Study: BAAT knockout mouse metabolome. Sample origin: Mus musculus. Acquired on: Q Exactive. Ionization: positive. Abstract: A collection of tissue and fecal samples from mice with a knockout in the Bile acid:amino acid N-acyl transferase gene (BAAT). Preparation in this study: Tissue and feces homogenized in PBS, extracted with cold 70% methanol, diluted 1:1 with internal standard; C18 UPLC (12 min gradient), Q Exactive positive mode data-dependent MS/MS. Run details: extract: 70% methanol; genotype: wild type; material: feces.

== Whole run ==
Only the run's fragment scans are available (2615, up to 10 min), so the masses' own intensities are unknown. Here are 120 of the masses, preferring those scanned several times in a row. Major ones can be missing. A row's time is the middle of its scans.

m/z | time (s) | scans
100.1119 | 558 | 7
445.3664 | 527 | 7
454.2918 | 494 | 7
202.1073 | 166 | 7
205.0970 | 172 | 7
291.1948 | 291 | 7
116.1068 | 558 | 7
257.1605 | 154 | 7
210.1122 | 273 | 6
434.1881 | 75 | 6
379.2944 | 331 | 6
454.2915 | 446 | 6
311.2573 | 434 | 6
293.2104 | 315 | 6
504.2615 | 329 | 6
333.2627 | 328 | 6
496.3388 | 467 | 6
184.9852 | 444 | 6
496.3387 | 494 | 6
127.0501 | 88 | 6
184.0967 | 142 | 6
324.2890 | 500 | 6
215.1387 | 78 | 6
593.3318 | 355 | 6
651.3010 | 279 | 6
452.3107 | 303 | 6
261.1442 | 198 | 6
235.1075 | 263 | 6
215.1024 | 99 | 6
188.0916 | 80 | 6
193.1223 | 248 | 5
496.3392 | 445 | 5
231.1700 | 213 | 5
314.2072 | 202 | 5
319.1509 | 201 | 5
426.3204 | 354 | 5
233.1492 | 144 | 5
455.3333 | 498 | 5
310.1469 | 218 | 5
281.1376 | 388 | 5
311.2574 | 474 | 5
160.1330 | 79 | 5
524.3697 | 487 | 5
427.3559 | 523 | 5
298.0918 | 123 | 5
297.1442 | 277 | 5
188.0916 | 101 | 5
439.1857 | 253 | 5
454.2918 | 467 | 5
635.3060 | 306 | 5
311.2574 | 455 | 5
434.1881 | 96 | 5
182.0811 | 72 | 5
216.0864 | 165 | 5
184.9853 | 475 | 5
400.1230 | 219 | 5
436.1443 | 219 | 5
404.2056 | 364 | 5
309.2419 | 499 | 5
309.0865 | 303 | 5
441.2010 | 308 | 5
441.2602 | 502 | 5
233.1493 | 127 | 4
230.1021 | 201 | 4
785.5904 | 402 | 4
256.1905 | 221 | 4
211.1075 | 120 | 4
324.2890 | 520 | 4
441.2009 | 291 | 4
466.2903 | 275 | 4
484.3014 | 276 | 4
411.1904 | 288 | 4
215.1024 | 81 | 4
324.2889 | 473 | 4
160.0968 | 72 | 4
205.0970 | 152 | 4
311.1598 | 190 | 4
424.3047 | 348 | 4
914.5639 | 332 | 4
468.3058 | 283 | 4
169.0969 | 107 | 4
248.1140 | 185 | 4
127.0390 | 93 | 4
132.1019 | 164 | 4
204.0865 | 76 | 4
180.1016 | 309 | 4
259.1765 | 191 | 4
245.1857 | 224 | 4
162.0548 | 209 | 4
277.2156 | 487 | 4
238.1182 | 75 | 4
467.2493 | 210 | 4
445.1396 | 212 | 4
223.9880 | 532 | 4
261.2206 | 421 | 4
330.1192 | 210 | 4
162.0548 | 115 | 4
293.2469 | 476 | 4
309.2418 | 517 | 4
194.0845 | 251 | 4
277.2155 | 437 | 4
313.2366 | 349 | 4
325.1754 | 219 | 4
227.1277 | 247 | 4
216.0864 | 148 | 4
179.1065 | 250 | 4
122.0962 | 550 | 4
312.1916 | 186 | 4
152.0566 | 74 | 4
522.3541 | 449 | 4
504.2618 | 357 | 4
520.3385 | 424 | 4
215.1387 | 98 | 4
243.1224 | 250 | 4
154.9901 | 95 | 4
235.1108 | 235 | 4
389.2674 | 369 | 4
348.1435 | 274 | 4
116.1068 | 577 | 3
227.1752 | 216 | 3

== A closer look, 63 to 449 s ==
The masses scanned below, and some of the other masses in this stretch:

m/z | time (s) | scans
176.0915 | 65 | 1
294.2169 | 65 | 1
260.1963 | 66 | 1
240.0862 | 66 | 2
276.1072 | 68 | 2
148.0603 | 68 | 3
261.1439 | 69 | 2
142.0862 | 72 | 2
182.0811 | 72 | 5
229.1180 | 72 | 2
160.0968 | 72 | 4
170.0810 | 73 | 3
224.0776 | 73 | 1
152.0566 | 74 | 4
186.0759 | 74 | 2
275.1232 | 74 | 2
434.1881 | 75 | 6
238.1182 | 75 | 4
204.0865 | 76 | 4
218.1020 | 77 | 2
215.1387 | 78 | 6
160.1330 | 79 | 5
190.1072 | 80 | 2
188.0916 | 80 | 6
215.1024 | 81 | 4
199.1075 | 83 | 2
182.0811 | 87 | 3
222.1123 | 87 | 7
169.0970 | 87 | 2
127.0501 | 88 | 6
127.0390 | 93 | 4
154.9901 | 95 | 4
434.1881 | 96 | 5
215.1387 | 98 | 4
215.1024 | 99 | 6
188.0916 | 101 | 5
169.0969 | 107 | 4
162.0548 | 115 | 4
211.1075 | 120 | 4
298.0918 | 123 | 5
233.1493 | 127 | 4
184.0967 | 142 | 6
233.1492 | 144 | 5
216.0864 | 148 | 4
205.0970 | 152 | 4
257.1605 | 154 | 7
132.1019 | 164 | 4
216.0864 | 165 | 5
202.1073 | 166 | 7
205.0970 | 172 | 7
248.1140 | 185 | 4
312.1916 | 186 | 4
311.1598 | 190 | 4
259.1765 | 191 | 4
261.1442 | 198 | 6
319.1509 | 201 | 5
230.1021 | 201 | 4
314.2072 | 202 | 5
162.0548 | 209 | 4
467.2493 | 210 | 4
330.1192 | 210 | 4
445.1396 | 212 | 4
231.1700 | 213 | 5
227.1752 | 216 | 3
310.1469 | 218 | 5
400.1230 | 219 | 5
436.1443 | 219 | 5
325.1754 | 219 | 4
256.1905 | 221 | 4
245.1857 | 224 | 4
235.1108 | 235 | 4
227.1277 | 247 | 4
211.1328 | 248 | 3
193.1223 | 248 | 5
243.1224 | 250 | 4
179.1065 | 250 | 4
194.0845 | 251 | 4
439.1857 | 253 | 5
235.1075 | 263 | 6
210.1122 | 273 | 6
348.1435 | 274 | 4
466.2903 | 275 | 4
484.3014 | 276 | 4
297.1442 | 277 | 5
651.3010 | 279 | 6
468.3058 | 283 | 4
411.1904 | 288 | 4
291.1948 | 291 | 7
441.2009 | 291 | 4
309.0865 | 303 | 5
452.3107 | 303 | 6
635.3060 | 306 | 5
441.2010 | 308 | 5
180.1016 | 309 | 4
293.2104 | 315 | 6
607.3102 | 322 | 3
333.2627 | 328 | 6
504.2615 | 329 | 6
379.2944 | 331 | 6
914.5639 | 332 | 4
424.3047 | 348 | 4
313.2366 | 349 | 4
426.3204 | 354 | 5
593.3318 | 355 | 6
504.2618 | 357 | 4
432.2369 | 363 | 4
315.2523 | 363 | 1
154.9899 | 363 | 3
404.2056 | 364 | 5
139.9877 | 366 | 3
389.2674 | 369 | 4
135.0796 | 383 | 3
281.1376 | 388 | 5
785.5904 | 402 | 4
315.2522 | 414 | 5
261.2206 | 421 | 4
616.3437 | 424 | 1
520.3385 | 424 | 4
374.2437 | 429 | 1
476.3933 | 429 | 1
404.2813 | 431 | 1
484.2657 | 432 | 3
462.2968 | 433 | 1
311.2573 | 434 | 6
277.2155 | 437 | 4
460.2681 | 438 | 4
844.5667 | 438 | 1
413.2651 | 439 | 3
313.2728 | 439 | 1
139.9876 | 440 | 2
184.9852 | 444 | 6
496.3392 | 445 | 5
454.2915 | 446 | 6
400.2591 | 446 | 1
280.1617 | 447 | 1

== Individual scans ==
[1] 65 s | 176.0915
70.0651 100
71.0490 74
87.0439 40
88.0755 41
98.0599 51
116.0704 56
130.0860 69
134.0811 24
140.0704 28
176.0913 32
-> Ion C7H14NO4+, likely [M+H]+ of C7H13NO4; structure open. Estimated probability 0.99.
Peaks:
  70.0651 = C4H8N+
  71.0490 = C4H7O+
  87.0439 = C4H7O2+ (loss of C3H7NO2)
  88.0755 = C4H10NO+ (loss of C3H4O3)
  98.0599 = C5H8NO+ (loss of C2H6O3)
  116.0704 = C5H10NO2+ (loss of C2H4O2)
  130.0860 = C6H12NO2+ (loss of CH2O2)
  134.0811 = C5H12NO3+ (loss of C2H2O)
  140.0704 = C7H10NO2+ (loss of 2 H2O)
  176.0913 = C7H14NO4+ precursor

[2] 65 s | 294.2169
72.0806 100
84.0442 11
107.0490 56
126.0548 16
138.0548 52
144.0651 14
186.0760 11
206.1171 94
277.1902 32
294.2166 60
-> Ion formula C16H28N3O2+; adduct and structure open. Estimated probability 0.99.
Peaks:
  72.0806 = C4H10N+
  84.0442 = C4H6NO+
  107.0490 = C7H7O+
  126.0548 = C6H8NO2+
  138.0548 = C7H8NO2+
  206.1171 = C12H16NO2+ (loss of C4H12N2)
  277.1902 = C16H25N2O2+ (loss of NH3)
  294.2166 = C16H28N3O2+ precursor

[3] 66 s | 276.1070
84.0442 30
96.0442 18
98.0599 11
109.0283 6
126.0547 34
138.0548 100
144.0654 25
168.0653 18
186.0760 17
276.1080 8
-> Ion formula C11H18NO7+; adduct and structure open. Estimated probability 1.00. Class: Organooxygen compounds.
Peaks:
  84.0442 = C4H6NO+
  96.0442 = C5H6NO+
  98.0599 = C5H8NO+
  109.0283 = C6H5O2+
  126.0547 = C6H8NO2+
  138.0548 = C7H8NO2+
  144.0654 = C6H10NO3+
  168.0653 = C8H10NO3+
  186.0760 = C8H12NO4+ (loss of C3H6O3)
  276.1080 = C11H18NO7+ precursor

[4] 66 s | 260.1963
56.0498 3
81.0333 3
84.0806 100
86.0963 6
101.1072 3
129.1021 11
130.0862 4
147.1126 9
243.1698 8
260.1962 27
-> Putatively H-Lys-Leu-OH (C12H25N3O3, [M+H]+): CC(C)CC(NC(=O)C(N)CCCCN)C(=O)O Could also be Lysyl-Isoleucine (CCC(C)C(NC(=O)C(N)CCCCN)C(=O)O). Belongs to Organic acids and derivatives / Carboxylic acids and derivatives.
Peaks:
  56.0498 = C3H6N+
  84.0806 = C5H10N+
  86.0963 = C5H12N+
  101.1072 = C5H13N2+
  129.1021 = C6H13N2O+
  130.0862 = C6H12NO2+
  147.1126 = C6H15N2O2+
  243.1698 = C12H23N2O3+ (loss of NH3)
  260.1962 = C12H26N3O3+ precursor

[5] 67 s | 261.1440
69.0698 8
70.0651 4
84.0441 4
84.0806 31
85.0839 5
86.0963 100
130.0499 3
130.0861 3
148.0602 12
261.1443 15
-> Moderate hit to Leu-Glu, CC(C)CC(N)C(=O)NC(CCC(=O)O)C(=O)O; C11H20N2O5 as [M+H]+. The formula is firmer than the structure. (Organic acids and derivatives > Carboxylic acids and derivatives).
Peaks:
  69.0698 = C5H9+
  70.0651 = C4H8N+
  84.0441 = C4H6NO+
  84.0806 = C5H10N+
  86.0963 = C5H12N+
  130.0499 = C5H8NO3+
  130.0861 = C6H12NO2+
  148.0602 = C5H10NO4+
  261.1443 = C11H21N2O5+ precursor

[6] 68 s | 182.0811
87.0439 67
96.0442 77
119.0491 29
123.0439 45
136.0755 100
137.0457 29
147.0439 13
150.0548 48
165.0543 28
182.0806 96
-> Ion formula C9H12NO3+; adduct and structure open. Estimated probability 1.00.
Peaks:
  87.0439 = C4H7O2+ (loss of C5H5NO)
  96.0442 = C5H6NO+ (loss of C4H6O2)
  119.0491 = C8H7O+ (loss of CH5NO2)
  123.0439 = C7H7O2+ (loss of C2H5NO)
  136.0755 = C8H10NO+ (loss of CH2O2)
  147.0439 = C9H7O2+ (loss of H2O + NH3)
  150.0548 = C8H8NO2+ (loss of CH4O)
  165.0543 = C9H9O3+ (loss of NH3)
  182.0806 = C9H12NO3+ precursor

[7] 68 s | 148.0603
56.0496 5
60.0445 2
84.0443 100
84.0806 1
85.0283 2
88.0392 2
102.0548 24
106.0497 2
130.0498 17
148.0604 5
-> glutamic acid, C5H9NO4, [M+H]+, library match (level 2). SMILES C(=O)(O)C(N)CCC(=O)O. (Carboxylic acids and derivatives).
Peaks:
  56.0496 = C3H6N+ (loss of C2H4O4)
  84.0443 = C4H6NO+ (loss of CH2O2 + H2O)
  85.0283 = C4H5O2+ (loss of CH5NO2)
  102.0548 = C4H8NO2+ (loss of CH2O2)
  130.0498 = C5H8NO3+ (loss of H2O)
  148.0604 = C5H10NO4+ precursor

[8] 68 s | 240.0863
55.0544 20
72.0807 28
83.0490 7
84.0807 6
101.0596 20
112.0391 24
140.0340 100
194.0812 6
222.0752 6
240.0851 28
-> Ion formula C11H14NO5+; adduct and structure open. Estimated probability 1.00. Class: Pyridines and derivatives.
Peaks:
  55.0544 = C4H7+
  72.0807 = C4H10N+
  83.0490 = C5H7O+
  84.0807 = C5H10N+
  101.0596 = C5H9O2+
  112.0391 = C5H6NO2+
  140.0340 = C6H6NO3+
  194.0812 = C10H12NO3+ (loss of CH2O2)
  222.0752 = C11H12NO4+ (loss of H2O)
  240.0851 = C11H14NO5+ precursor

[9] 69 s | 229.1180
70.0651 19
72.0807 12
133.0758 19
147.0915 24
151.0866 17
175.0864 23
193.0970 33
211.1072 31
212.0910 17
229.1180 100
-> Ion C10H17N2O4+, likely [M+H]+ of C10H16N2O4; structure open. Estimated probability 0.99. Class: Diazines.
Chance of each structure for C10H16N2O4 [M+H]+:
  1-(5,6-dimethylpyrazin-2-yl)butane-1,2,3,4-tetrol, Cc1ncc(C(O)C(O)C(O)CO)nc1C, p=7%
  OCC(O)Cc1cnc(CC(O)CO)cn1 (in silico), p=3%
  not listed, p=90%
Peaks:
  70.0651 = C4H8N+
  72.0807 = C4H10N+
  133.0758 = C8H9N2+
  147.0915 = C9H11N2+
  151.0866 = C8H11N2O+ (loss of C2H6O3)
  175.0864 = C10H11N2O+ (loss of 3 H2O)
  193.0970 = C10H13N2O2+ (loss of 2 H2O)
  211.1072 = C10H15N2O3+ (loss of H2O)
  212.0910 = C10H14NO4+ (loss of NH3)
  229.1180 = C10H17N2O4+ precursor

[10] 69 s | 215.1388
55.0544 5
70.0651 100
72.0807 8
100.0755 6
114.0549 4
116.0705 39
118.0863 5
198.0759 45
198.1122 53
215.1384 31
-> Ion C10H19N2O3+, likely [M+H]+ of C10H18N2O3; structure open. Estimated probability 0.99. Class: Carboxylic acids and derivatives.
Chance of each structure for C10H18N2O3 [M+H]+:
  1-(5-aminopentanoyl)pyrrolidine-2-carboxylic acid, NCCCCC(=O)N1CCCC1C(=O)O (in silico), p=19%
  not listed, p=81%
Peaks:
  55.0544 = C4H7+
  70.0651 = C4H8N+
  72.0807 = C4H10N+
  100.0755 = C5H10NO+
  114.0549 = C5H8NO2+
  116.0705 = C5H10NO2+ (loss of C5H9NO)
  118.0863 = C5H12NO2+ (loss of C5H7NO)
  198.1122 = C10H16NO3+ (loss of NH3)
  215.1384 = C10H19N2O3+ precursor

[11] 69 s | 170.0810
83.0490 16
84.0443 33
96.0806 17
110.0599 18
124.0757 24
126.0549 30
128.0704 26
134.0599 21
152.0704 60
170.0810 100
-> Ion formula C8H12NO3+; adduct and structure open. Possibly formed in the source. Estimated probability 0.99.
Peaks:
  83.0490 = C5H7O+ (loss of C3H5NO2)
  84.0443 = C4H6NO+ (loss of C4H6O2)
  96.0806 = C6H10N+ (loss of C2H2O3)
  110.0599 = C6H8NO+ (loss of C2H4O2)
  124.0757 = C7H10NO+ (loss of CH2O2)
  126.0549 = C6H8NO2+ (loss of C2H4O)
  128.0704 = C6H10NO2+ (loss of C2H2O)
  134.0599 = C8H8NO+ (loss of 2 H2O)
  152.0704 = C8H10NO2+ (loss of H2O)
  170.0810 = C8H12NO3+ precursor

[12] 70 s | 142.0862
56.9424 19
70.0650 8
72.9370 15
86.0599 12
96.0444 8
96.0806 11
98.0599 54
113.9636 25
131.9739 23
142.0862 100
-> Ion formula C7H12NO2+; adduct and structure open. Estimated probability 0.96.
Peaks:
  70.0650 = C4H8N+ (loss of C3H4O2)
  86.0599 = C4H8NO+ (loss of C3H4O)
  96.0444 = C5H6NO+ (loss of C2H6O)
  96.0806 = C6H10N+ (loss of CH2O2)
  98.0599 = C5H8NO+ (loss of C2H4O)
  142.0862 = C7H12NO2+ precursor

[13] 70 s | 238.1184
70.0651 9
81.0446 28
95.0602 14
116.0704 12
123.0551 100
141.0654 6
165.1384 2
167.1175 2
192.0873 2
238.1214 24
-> Ion C11H16N3O3+, likely [M+H]+ of C11H15N3O3; structure open. Estimated probability 0.99. Class: Carboxylic acids and derivatives.
Chance of each structure for C11H15N3O3 [M+H]+:
  O=C(O)C1CCCN1C(=O)CCc1c[nH]cn1 (in silico), p=21%
  not listed, p=79%
Peaks:
  70.0651 = C4H8N+
  81.0446 = C4H5N2+
  95.0602 = C5H7N2+
  116.0704 = C5H10NO2+
  123.0551 = C6H7N2O+
  141.0654 = C6H9N2O2+ (loss of C5H7NO)

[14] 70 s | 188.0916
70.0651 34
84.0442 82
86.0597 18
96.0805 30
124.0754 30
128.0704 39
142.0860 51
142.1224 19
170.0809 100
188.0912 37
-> Ion C8H14NO4+, likely [M+H]+ of C8H13NO4; structure open. Estimated probability 0.82.
Peaks:
  70.0651 = C4H8N+
  84.0442 = C4H6NO+
  86.0597 = C4H8NO+
  96.0805 = C6H10N+ (loss of C2H4O4)
  124.0754 = C7H10NO+ (loss of CH2O2 + H2O)
  128.0704 = C6H10NO2+ (loss of C2H4O2)
  142.0860 = C7H12NO2+ (loss of CH2O2)
  170.0809 = C8H12NO3+ (loss of H2O)
  188.0912 = C8H14NO4+ precursor

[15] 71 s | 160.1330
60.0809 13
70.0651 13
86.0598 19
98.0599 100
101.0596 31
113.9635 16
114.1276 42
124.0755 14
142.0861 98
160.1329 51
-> Ion formula C8H18NO2+; adduct and structure open. Estimated probability 1.00. Class: Carboxylic acids and derivatives.
Peaks:
  60.0809 = C3H10N+
  70.0651 = C4H8N+ (loss of C4H10O2)
  86.0598 = C4H8NO+ (loss of C4H10O)
  98.0599 = C5H8NO+
  101.0596 = C5H9O2+ (loss of C3H9N)
  114.1276 = C7H16N+ (loss of CH2O2)
  160.1329 = C8H18NO2+ precursor

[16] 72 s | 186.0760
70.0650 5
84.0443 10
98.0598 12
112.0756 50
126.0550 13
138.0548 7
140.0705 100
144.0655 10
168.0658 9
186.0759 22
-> Ion formula C8H12NO4+; adduct and structure open. Estimated probability 1.00.
Peaks:
  70.0650 = C4H8N+
  84.0443 = C4H6NO+
  98.0598 = C5H8NO+ (loss of C3H4O3)
  112.0756 = C6H10NO+ (loss of C2H2O3)
  126.0550 = C6H8NO2+ (loss of C2H4O2)
  138.0548 = C7H8NO2+ (loss of CH4O2)
  140.0705 = C7H10NO2+ (loss of CH2O2)
  144.0655 = C6H10NO3+ (loss of C2H2O)
  168.0658 = C8H10NO3+ (loss of H2O)
  186.0759 = C8H12NO4+ precursor

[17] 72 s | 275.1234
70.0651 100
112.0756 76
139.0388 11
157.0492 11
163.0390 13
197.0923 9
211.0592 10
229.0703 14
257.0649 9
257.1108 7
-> Ion C11H19N2O6+, likely [M+H]+ of C11H18N2O6; structure open. Estimated probability 0.95. Class: Carboxylic acids and derivatives.
Chance of each structure for C11H18N2O6 [M+H]+:
  CC(=O)NCCCC(NC(=O)CCC(=O)O)C(=O)O (in silico), p=19%
  CC(=O)NC(CCCNC(=O)CCC(=O)O)C(=O)O (in silico), p=5%
  not listed, p=76%
Peaks:
  70.0651 = C4H8N+
  112.0756 = C6H10NO+
  139.0388 = C7H7O3+
  157.0492 = C7H9O4+
  163.0390 = C9H7O3+
  197.0923 = C9H13N2O3+ (loss of C2H6O3)
  211.0592 = C10H11O5+
  229.0703 = C10H13O6+ (loss of CH6N2)

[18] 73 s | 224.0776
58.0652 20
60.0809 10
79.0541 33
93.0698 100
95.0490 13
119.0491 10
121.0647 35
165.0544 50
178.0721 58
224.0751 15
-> Ion C8H10N5O3+, likely [M+H]+ of C8H9N5O3; structure open. Estimated probability 0.98.
Chance of each structure for C8H9N5O3 [M+H]+:
  2-[(6-oxo-1,7-dihydropurin-2-yl)amino]propanoic acid, CC(Nc1nc2nc[nH]c2c(=O)[nH]1)C(=O)O, p=49%
  CC1(O)Nc2nc3nc[nH]c3c(=O)n2C1O, p=4%
  not listed, p=47%
Peaks:
  178.0721 = C7H8N5O+ (loss of CH2O2)
  224.0751 = C8H10N5O3+ precursor

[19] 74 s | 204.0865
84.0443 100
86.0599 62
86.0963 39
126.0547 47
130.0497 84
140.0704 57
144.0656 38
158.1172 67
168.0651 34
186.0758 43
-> Ion C8H14NO5+, likely [M+H]+ of C8H13NO5; structure open. Estimated probability 0.93.
Chance of each structure for C8H13NO5 [M+H]+:
  2-(propanoylamino)pentanedioic acid, CCC(=O)NC(CCC(=O)O)C(=O)O, p=24%
  not listed, p=76%
Peaks:
  84.0443 = C4H6NO+
  86.0599 = C4H8NO+
  86.0963 = C5H12N+
  126.0547 = C6H8NO2+ (loss of C2H6O3)
  130.0497 = C5H8NO3+ (loss of C3H6O2)
  140.0704 = C7H10NO2+ (loss of CH2O2 + H2O)
  144.0656 = C6H10NO3+ (loss of C2H4O2)
  168.0651 = C8H10NO3+ (loss of 2 H2O)
  186.0758 = C8H12NO4+ (loss of H2O)

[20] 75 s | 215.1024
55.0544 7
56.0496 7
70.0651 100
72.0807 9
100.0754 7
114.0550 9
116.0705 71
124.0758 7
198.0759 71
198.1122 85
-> Ion C9H15N2O4+, likely [M+H]+ of C9H14N2O4; structure open. Estimated probability 0.95. Class: Carboxylic acids and derivatives.
Chance of each structure for C9H14N2O4 [M+H]+:
  NC(=O)CCC(=O)N1CCCC1C(=O)O (in silico), p=18%
  not listed, p=82%
Peaks:
  55.0544 = C4H7+
  56.0496 = C3H6N+
  70.0651 = C4H8N+
  72.0807 = C4H10N+
  100.0754 = C5H10NO+
  114.0550 = C5H8NO2+
  116.0705 = C5H10NO2+ (loss of C4H5NO2)
  124.0758 = C7H10NO+ (loss of C2H5NO3)
  198.0759 = C9H12NO4+ (loss of NH3)

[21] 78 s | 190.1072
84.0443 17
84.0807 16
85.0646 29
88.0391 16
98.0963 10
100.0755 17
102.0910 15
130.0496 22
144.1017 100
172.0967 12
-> Ion formula C8H16NO4+; adduct and structure open. Estimated probability 1.00.
Peaks:
  84.0443 = C4H6NO+
  84.0807 = C5H10N+
  85.0646 = C5H9O+
  88.0391 = C3H6NO2+
  98.0963 = C6H12N+ (loss of C2H4O4)
  100.0755 = C5H10NO+ (loss of C3H6O3)
  102.0910 = C5H12NO+ (loss of C3H4O3)
  130.0496 = C5H8NO3+ (loss of C3H8O)
  144.1017 = C7H14NO2+ (loss of CH2O2)
  172.0967 = C8H14NO3+ (loss of H2O)

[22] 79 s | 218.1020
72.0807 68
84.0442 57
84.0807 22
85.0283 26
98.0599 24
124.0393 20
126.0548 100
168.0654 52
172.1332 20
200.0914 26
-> Ion formula C9H16NO5+; adduct and structure open. Estimated probability 0.99.
Peaks:
  72.0807 = C4H10N+
  84.0442 = C4H6NO+
  84.0807 = C5H10N+
  85.0283 = C4H5O2+
  98.0599 = C5H8NO+
  124.0393 = C6H6NO2+
  126.0548 = C6H8NO2+ (loss of C3H8O3)
  168.0654 = C8H10NO3+
  200.0914 = C9H14NO4+ (loss of H2O)

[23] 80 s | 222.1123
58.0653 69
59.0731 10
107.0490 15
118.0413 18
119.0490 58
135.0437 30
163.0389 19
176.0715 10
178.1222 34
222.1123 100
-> Ion formula C12H16NO3+; adduct and structure open. Estimated probability 1.00.
Peaks:
  58.0653 = C3H8N+
  107.0490 = C7H7O+
  118.0413 = C8H6O+•
  119.0490 = C8H7O+
  135.0437 = C8H7O2+ (loss of C4H9NO)
  163.0389 = C9H7O3+ (loss of C3H9N)
  178.1222 = C11H16NO+ (loss of CO2)
  222.1123 = C12H16NO3+ precursor

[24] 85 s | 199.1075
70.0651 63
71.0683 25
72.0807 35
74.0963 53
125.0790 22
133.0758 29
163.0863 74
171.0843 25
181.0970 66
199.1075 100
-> Ion C9H15N2O3+, likely [M+H]+ of C9H14N2O3; structure open. Estimated probability 0.87.
Chance of each structure for C9H14N2O3 [M+H]+:
  2-Methyl-3-(2',3',4'-trihydroxybutyl)pyrazine, Cc1nccnc1CC(O)C(O)CO, p=19%
  OCCc1cnc(CCO)c(CO)n1 (in silico), p=4%
  4-(6-methylpyrazin-2-yl)butane-1,2,3-triol, Cc1cncc(CC(O)C(O)CO)n1, p=3%
  not listed, p=74%
Peaks:
  70.0651 = C4H8N+
  72.0807 = C4H10N+
  74.0963 = C4H12N+
  133.0758 = C8H9N2+
  163.0863 = C9H11N2O+ (loss of 2 H2O)
  181.0970 = C9H13N2O2+ (loss of H2O)
  199.1075 = C9H15N2O3+ precursor

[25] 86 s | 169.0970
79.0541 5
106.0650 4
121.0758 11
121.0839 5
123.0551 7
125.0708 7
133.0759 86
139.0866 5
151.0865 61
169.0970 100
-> Ion formula C8H13N2O2+; adduct and structure open. Estimated probability 1.00.
Peaks:
  79.0541 = C6H7+ (loss of C2H6N2O2)
  106.0650 = C7H8N+ (loss of CH5NO2)
  121.0758 = C7H9N2+ (loss of CH4O2)
  123.0551 = C6H7N2O+ (loss of C2H6O)
  125.0708 = C6H9N2O+ (loss of C2H4O)
  133.0759 = C8H9N2+ (loss of 2 H2O)
  139.0866 = C7H11N2O+ (loss of CH2O)
  151.0865 = C8H11N2O+ (loss of H2O)
  169.0970 = C8H13N2O2+ precursor

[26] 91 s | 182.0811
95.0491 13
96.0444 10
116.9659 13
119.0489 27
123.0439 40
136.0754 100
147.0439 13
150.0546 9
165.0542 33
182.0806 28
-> Comes out with scan 24, and the two masses fit one molecule, C9H14N2O3, as [M+H]+ there and [M+H-NH3]+ here. Going by this scan only: Formula C9H11NO3, ion [M+H]+. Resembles Tyrosine (NC(Cc1ccc(O)cc1)C(=O)O) but not peak for peak; possibly an isomer. Belongs to Organic acids and derivatives / Carboxylic acids and derivatives.
Peaks:
  95.0491 = C6H7O+ (loss of C3H5NO2)
  119.0489 = C8H7O+ (loss of CH5NO2)
  123.0439 = C7H7O2+ (loss of C2H5NO)
  136.0754 = C8H10NO+ (loss of CH2O2)
  147.0439 = C9H7O2+ (loss of H2O + NH3)
  165.0542 = C9H9O3+ (loss of NH3)
  182.0806 = C9H12NO3+ precursor

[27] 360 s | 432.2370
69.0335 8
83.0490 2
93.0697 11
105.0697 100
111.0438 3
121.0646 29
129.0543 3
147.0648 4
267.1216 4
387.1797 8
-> Tentative composition C24H34NO6+. Estimated probability 0.85.
Peaks:
  69.0335 = C4H5O+
  93.0697 = C7H9+
  105.0697 = C8H9+
  121.0646 = C8H9O+
  267.1216 = C14H19O5+
  387.1797 = C22H27O6+ (loss of C2H7N)

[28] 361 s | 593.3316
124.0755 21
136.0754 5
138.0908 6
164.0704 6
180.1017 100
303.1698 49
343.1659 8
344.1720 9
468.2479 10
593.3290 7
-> Likely Urobilinogen, CCC1=C(C)C(Cc2[nH]c(Cc3[nH]c(CC4NC(=O)C(C)=C4CC)c(C)c3CCC(=O)O)c(CCC(=O)O)c2C)NC1=O (C33H44N4O6, [M+H]+). Estimated probability 0.71. Class: Tetrapyrroles and derivatives.
Chance of each structure for C33H44N4O6 [M+H]+:
  Urobilinogen, CCC1=C(C)C(Cc2[nH]c(Cc3[nH]c(CC4NC(=O)C(C)=C4CC)c(C)c3CCC(=O)O)c(CCC(=O)O)c2C)NC1=O, p=71%
  CCC1=C(C)C(Cc2[nH]c(Cc3[nH]c(CC4NC(=O)C(CC)=C4C)c(C)c3CCC(=O)O)c(CCC(=O)O)c2C)NC1=O, p=6%
  not listed, p=23%
Peaks:
  124.0755 = C7H10NO+
  136.0754 = C8H10NO+
  138.0908 = C8H12NO+
  164.0704 = C9H10NO2+
  180.1017 = C10H14NO2+
  303.1698 = C17H23N2O3+
  343.1659 = C19H23N2O4+
  468.2479 = C26H34N3O5+
  593.3290 = C33H45N4O6+ precursor

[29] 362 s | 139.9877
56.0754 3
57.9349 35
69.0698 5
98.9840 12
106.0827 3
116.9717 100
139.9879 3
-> Likely inorganic or metal-containing ion. Estimated probability 0.80.

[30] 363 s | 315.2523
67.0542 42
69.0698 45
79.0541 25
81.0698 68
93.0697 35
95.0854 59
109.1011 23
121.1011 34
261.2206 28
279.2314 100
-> Tentatively the lipid FA 18:1;O2 (C18H34O4, [M+H]+). Estimated probability 0.55.
Peaks:
  67.0542 = C5H7+
  69.0698 = C5H9+
  79.0541 = C6H7+
  81.0698 = C6H9+
  93.0697 = C7H9+
  95.0854 = C7H11+
  109.1011 = C8H13+
  121.1011 = C9H13+
  261.2206 = C18H29O+ (loss of 3 H2O)
  279.2314 = C18H31O2+ (loss of 2 H2O)

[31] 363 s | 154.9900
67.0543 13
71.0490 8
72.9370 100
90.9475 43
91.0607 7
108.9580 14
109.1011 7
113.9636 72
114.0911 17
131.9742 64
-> Reads as iron adduct ion (FeC4H7N2O+). Estimated probability 0.95.

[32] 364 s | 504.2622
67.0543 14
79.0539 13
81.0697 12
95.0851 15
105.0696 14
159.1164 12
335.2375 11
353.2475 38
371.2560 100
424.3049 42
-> Ion formula C24H42NO8S+; adduct and structure open.

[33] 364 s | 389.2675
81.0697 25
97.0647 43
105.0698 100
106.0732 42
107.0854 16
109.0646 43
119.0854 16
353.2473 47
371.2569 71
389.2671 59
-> [M+H]+ of C24H36O4; a weak lead is 12beta-Hydroxy-3-oxochol-4-en-24-oic Acid, CC(CCC(=O)O)C1CCC2C3CCC4=CC(=O)CCC4(C)C3CC(O)C12C or something close to it. Estimated probability 0.51. Class: Steroids and steroid derivatives.
Chance of each structure for C24H36O4 [M+H]+:
  12beta-Hydroxy-3-oxochol-4-en-24-oic Acid, CC(CCC(=O)O)C1CCC2C3CCC4=CC(=O)CCC4(C)C3CC(O)C12C, p=34%
  7alpha-hydroxy-3-oxochol-4-en-24-oate, CC(CCC(=O)O)C1CCC2C3C(O)CC4=CC(=O)CCC4(C)C3CCC12C, p=9%
  CC(CCC(=O)O)C1CCC2C3CCC4=CC(=O)CCC4(C)C3(O)CCC12C, p=6%
  6beta-Hydroxy-3-oxochol-4-en-24-oic Acid, CC(CCC(=O)O)C1CCC2C3CC(O)C4=CC(=O)CCC4(C)C3CCC12C, p=6%
  not listed, p=45%
Peaks:
  81.0697 = C6H9+
  97.0647 = C6H9O+
  105.0698 = C8H9+
  107.0854 = C8H11+
  109.0646 = C7H9O+
  119.0854 = C9H11+
  353.2473 = C24H33O2+ (loss of 2 H2O)
  371.2569 = C24H35O3+ (loss of H2O)
  389.2671 = C24H37O4+ precursor

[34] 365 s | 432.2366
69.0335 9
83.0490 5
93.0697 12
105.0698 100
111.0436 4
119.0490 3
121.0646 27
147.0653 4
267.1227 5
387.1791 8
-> Tentative composition C24H34NO6+. Estimated probability 0.85.
Peaks:
  69.0335 = C4H5O+
  83.0490 = C5H7O+
  93.0697 = C7H9+
  105.0698 = C8H9+
  121.0646 = C8H9O+
  267.1227 = C14H19O5+
  387.1791 = C22H27O6+ (loss of C2H7N)

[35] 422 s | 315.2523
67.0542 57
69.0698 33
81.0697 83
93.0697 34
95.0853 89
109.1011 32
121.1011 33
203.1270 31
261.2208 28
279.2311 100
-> Tentatively the lipid FA 18:1;O2 (C18H34O4, [M+H]+). Estimated probability 0.55.
Peaks:
  67.0542 = C5H7+
  69.0698 = C5H9+
  81.0697 = C6H9+
  93.0697 = C7H9+
  95.0853 = C7H11+
  109.1011 = C8H13+
  121.1011 = C9H13+
  203.1270 = C10H19O4+
  261.2208 = C18H29O+ (loss of 3 H2O)
  279.2311 = C18H31O2+ (loss of 2 H2O)

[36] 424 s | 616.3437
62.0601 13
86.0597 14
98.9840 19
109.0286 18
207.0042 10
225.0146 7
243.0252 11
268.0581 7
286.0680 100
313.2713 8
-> Ion C27H55NO12P+, likely [M+H]+ of C27H54NO12P; structure open. Estimated probability 0.85.
Chance of each structure for C27H54NO12P [M+H]+:
  CCCCCCCCCCCCCCCC(=O)OCC(O)COC1OC(COP(=O)(O)OCCN)C(O)C(O)C1O (in silico), p=17%
  not listed, p=83%
Peaks:
  62.0601 = C2H8NO+
  86.0597 = C4H8NO+
  98.9840 = H4O4P+
  109.0286 = C6H5O2+
  207.0042 = C6H8O6P+
  225.0146 = C6H10O7P+
  243.0252 = C6H12O8P+
  268.0581 = C8H15NO7P+
  286.0680 = C8H17NO8P+

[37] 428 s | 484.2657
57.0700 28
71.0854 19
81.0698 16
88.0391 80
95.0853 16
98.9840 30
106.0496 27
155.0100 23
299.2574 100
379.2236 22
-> Tentatively the lipid LPS 15:0 (C21H42NO9P, [M+H]+). Estimated probability 0.60.
Peaks:
  57.0700 = C4H9+
  71.0854 = C5H11+
  81.0698 = C6H9+
  88.0391 = C3H6NO2+
  95.0853 = C7H11+
  98.9840 = H4O4P+
  106.0496 = C3H8NO3+
  155.0100 = C3H8O5P+
  299.2574 = C18H35O3+
  379.2236 = C18H36O6P+

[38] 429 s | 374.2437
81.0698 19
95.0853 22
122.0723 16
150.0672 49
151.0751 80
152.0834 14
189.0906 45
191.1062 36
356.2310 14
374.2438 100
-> Tentative formulas, best first: C21H32N3O3+, score 0.80. Top candidate: [M+H]+ of C21H31N3O3. Assuming C21H32N3O3+: peaks explained: 191.1062 C12H15O2+, 189.0906 C12H13O2+, 151.0751 C9H11O2+, 95.0853 C7H11+, 81.0698 C6H9+. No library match.

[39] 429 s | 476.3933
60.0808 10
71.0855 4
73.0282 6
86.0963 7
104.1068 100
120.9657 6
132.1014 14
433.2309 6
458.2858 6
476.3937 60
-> Low-mass fragments fit 132.1014 C6H14NO2+, 104.1068 C5H14NO+, 86.0963 C5H12N+, 73.0282 C3H5O2+, 60.0808 C3H10N+. Tentative formulas, best first: C26H54NO6+, score 0.61. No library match.

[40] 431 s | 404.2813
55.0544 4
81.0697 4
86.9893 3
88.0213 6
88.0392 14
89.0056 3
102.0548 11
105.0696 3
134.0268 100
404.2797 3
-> Tentative formulas, best first: C21H42NO4S+, score 0.73. Top candidate: [M+H]+ of C21H41NO4S. Assuming C21H42NO4S+: fragments: 134.0268 C4H8NO2S+, 102.0548 C4H8NO2+, 88.0392 C3H6NO2+, 88.0213 C3H6NS+. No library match.

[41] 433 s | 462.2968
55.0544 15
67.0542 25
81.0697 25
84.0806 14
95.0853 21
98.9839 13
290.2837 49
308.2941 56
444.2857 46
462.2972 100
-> Probably LPE O-18:3, C23H44NO6P, as [M+H]+. Estimated probability 0.84.
Peaks:
  55.0544 = C4H7+
  67.0542 = C5H7+
  81.0697 = C6H9+
  84.0806 = C5H10N+
  95.0853 = C7H11+
  98.9839 = H4O4P+
  290.2837 = C20H36N+
  308.2941 = C20H38NO+
  444.2857 = C23H43NO5P+ (loss of H2O)
  462.2972 = C23H45NO6P+ precursor

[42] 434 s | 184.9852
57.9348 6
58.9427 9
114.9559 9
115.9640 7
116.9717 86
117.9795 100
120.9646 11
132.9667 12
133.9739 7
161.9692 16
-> Likely inorganic or metal-containing ion. Estimated probability 0.80.

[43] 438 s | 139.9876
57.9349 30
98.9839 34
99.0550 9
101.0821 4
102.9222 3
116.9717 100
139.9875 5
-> Likely inorganic or metal-containing ion. Estimated probability 0.80.

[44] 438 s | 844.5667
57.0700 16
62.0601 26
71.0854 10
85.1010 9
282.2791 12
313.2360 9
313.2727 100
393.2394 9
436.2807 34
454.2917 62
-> Low-mass fragments fit 85.1010 C6H13+, 71.0854 C5H11+, 62.0601 C2H8NO+, 57.0700 C4H9+. No confident formula. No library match.

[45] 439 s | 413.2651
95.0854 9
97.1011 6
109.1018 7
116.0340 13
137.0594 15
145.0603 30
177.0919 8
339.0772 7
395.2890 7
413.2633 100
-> Tentative composition C24H38NaO4+. A better scan would help confirm this.

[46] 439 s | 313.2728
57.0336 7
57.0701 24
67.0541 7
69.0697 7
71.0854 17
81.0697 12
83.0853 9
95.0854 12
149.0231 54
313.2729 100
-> Ion formula C19H37O3+; adduct and structure open. Possibly formed in the source. Estimated probability 0.96.
Peaks:
  57.0336 = C3H5O+
  57.0701 = C4H9+
  67.0541 = C5H7+
  69.0697 = C5H9+
  71.0854 = C5H11+
  81.0697 = C6H9+
  83.0853 = C6H11+
  95.0854 = C7H11+
  313.2729 = C19H37O3+ precursor

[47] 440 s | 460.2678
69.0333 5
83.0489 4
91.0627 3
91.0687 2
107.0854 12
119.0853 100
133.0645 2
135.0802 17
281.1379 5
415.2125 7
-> Tentative composition C26H38NO6+. A better scan would help confirm this. Estimated probability 0.76.
Peaks:
  69.0333 = C4H5O+
  107.0854 = C8H11+
  119.0853 = C9H11+
  135.0802 = C9H11O+
  281.1379 = C15H21O5+
  415.2125 = C24H31O6+ (loss of C2H7N)

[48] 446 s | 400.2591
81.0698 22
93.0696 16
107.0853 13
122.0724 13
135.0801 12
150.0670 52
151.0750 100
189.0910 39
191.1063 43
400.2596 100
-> Tentative formulas, best first: C23H34N3O3+, score 0.80; C21H39NO4P+, score 0.19. Top candidate: [M+H]+ of C23H33N3O3. Assuming C23H34N3O3+: fragment formulas: 191.1063 C12H15O2+, 189.0910 C12H13O2+, 151.0750 C9H11O2+, 135.0801 C9H11O+, 107.0853 C8H11+, 93.0696 C7H9+, 81.0698 C6H9+. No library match.

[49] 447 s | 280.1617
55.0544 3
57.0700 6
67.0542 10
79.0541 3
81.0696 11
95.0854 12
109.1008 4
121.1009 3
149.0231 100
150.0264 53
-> Ion C16H23O4+, likely [M+H]+ of C16H22O4; structure open. The selected precursor is its M+1 isotope peak. Estimated probability 0.92.

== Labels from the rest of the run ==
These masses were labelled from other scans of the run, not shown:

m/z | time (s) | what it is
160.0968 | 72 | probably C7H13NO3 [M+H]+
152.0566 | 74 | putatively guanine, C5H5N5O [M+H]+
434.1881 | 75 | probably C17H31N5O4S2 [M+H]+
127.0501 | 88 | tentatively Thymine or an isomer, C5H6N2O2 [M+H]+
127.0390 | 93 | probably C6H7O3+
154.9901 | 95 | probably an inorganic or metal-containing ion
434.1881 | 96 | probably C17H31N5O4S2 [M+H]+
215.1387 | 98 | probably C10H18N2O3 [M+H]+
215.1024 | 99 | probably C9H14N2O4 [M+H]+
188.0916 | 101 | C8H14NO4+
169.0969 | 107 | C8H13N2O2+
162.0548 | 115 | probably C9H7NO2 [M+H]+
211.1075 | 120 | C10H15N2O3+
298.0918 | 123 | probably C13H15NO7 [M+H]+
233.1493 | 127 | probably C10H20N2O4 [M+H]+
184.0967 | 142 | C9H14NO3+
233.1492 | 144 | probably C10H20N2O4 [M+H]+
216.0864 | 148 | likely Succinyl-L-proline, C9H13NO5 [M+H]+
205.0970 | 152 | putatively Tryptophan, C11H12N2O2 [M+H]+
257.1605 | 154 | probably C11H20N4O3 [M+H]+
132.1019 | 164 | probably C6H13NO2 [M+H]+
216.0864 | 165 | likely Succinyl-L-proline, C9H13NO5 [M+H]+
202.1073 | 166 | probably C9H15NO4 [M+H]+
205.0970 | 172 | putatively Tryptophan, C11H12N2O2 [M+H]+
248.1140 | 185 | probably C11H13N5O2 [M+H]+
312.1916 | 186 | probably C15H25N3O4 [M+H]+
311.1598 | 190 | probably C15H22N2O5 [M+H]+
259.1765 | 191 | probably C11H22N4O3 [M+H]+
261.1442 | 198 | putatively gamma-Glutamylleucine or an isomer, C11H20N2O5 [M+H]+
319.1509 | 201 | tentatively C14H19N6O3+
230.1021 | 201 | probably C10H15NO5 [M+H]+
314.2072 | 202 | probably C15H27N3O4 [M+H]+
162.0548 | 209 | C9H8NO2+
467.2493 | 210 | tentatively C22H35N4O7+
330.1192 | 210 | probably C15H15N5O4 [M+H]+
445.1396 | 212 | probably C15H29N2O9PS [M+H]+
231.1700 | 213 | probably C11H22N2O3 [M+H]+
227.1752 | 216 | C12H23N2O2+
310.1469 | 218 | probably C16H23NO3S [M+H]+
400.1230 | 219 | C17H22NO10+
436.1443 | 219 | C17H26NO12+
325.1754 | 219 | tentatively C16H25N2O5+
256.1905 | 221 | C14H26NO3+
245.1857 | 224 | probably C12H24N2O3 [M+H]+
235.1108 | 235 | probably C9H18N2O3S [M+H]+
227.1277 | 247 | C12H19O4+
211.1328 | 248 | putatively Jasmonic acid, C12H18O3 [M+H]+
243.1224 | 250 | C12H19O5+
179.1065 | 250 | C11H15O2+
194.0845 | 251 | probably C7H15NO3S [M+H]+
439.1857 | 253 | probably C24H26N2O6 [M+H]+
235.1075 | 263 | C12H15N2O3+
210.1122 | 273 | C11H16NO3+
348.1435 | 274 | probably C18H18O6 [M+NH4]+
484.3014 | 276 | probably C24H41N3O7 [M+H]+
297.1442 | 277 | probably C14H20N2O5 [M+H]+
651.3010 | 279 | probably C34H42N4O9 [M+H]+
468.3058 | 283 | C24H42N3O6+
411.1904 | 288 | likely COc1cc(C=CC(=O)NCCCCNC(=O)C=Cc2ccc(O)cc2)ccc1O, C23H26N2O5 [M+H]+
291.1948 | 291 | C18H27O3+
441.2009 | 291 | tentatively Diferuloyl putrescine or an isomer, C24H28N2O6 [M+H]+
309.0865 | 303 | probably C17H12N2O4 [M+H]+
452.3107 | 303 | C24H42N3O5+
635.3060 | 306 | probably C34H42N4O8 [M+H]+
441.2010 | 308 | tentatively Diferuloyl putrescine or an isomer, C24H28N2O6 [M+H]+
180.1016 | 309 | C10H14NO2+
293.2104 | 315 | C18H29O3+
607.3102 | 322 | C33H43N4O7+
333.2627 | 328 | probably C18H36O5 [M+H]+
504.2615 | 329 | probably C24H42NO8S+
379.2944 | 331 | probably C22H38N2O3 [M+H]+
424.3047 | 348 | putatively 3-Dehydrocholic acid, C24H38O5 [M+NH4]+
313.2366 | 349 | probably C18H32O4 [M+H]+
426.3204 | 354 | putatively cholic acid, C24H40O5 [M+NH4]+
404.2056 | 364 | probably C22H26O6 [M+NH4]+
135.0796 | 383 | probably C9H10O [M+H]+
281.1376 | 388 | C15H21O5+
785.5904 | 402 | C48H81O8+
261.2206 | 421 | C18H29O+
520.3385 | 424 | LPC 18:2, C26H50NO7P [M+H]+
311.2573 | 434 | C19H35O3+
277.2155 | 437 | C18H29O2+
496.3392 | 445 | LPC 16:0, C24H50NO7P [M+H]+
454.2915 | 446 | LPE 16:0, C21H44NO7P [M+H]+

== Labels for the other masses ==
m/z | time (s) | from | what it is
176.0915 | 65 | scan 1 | probably C7H13NO4 [M+H]+
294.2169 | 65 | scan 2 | C16H28N3O2+
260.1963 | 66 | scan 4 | putatively H-Lys-Leu-OH or an isomer, C12H25N3O3 [M+H]+
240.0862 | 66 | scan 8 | C11H14NO5+
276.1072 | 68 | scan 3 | C11H18NO7+
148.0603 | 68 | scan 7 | putatively glutamic acid, C5H9NO4 [M+H]+
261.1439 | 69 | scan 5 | tentatively Leu-Glu or an isomer, C11H20N2O5 [M+H]+
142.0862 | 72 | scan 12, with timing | probably [M+H-H2O]+ of the molecule that gives 160.0968 (C7H13NO3)
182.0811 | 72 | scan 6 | C9H12NO3+
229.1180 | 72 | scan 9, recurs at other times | probably C10H16N2O4 [M+H]+ (perhaps background, or a peak's tail)
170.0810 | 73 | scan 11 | C8H12NO3+
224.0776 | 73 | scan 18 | probably C8H9N5O3 [M+H]+
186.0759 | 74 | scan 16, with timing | probably [M+H-H2O]+ of the molecule that gives 204.0865 (C8H13NO5)
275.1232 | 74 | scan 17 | probably C11H18N2O6 [M+H]+
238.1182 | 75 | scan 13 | probably C11H15N3O3 [M+H]+
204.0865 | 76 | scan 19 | probably C8H13NO5 [M+H]+
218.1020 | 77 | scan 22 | C9H16NO5+
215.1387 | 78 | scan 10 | probably C10H18N2O3 [M+H]+
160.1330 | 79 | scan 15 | C8H18NO2+
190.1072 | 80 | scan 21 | C8H16NO4+
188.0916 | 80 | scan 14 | probably C8H13NO4 [M+H]+
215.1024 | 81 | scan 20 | probably C9H14N2O4 [M+H]+
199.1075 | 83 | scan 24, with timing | probably [M+NH4]+ of the molecule that gives 182.0811 (tentatively Tyrosine or an isomer)
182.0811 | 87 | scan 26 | tentatively Tyrosine or an isomer, C9H11NO3 [M+H]+
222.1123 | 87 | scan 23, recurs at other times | C12H16NO3+ (perhaps background, or a peak's tail)
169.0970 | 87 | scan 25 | C8H13N2O2+
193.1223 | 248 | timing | probably [M+H-H2O]+ of the molecule that gives 211.1328 (putatively Jasmonic acid)
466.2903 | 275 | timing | probably [M+H-H2O]+ of the molecule that gives 484.3014 (C24H41N3O7)
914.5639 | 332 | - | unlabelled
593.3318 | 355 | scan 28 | likely Urobilinogen, C33H44N4O6 [M+H]+
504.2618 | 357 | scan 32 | probably C24H42NO8S+
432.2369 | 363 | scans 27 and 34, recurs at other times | tentatively C24H34NO6+ (perhaps background, or a peak's tail)
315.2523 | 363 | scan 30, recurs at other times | tentatively FA 18:1;O2, C18H34O4 [M+H]+ (perhaps background, or a peak's tail)
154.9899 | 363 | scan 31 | probably an iron adduct ion
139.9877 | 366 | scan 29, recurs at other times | probably an inorganic or metal-containing ion (perhaps background, or a peak's tail)
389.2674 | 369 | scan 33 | tentatively 12beta-Hydroxy-3-oxochol-4-en-24-oic Acid or an isomer, C24H36O4 [M+H]+
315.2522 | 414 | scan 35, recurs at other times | tentatively FA 18:1;O2, C18H34O4 [M+H]+ (perhaps background, or a peak's tail)
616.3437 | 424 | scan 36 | probably C27H54NO12P [M+H]+
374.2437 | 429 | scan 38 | unlabelled
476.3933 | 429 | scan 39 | unlabelled
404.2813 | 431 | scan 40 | unlabelled
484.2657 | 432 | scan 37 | tentatively LPS 15:0, C21H42NO9P [M+H]+
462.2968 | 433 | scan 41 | likely LPE O-18:3, C23H44NO6P [M+H]+
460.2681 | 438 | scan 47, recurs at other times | tentatively C26H38NO6+ (perhaps background, or a peak's tail)
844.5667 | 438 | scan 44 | unlabelled
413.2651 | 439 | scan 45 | tentatively C24H38NaO4+
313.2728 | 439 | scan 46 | C19H37O3+
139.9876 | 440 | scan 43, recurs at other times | probably an inorganic or metal-containing ion (perhaps background, or a peak's tail)
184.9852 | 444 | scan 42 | probably an inorganic or metal-containing ion
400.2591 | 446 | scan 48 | unlabelled
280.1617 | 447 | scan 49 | perhaps an isotope peak of C16H23O4+

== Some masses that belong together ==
- At 72 s, 2 masses probably come from one molecule, C7H13NO3: 160.0968 [M+H]+ and 142.0862 [M+H-H2O]+.
- At 76 s, 2 masses probably come from one molecule, C8H13NO5: 204.0865 [M+H]+ and 186.0759 [M+H-H2O]+.
- At 87 s, 2 masses probably come from one molecule, tentatively Tyrosine or an isomer (C9H11NO3): 182.0811 [M+H]+ and 199.1075 [M+NH4]+.
- At 248 s, 2 masses probably come from one molecule, putatively Jasmonic acid (C12H18O3): 211.1328 [M+H]+ and 193.1223 [M+H-H2O]+.
- At 276 s, 2 masses probably come from one molecule, C24H41N3O7: 484.3014 [M+H]+ and 466.2903 [M+H-H2O]+.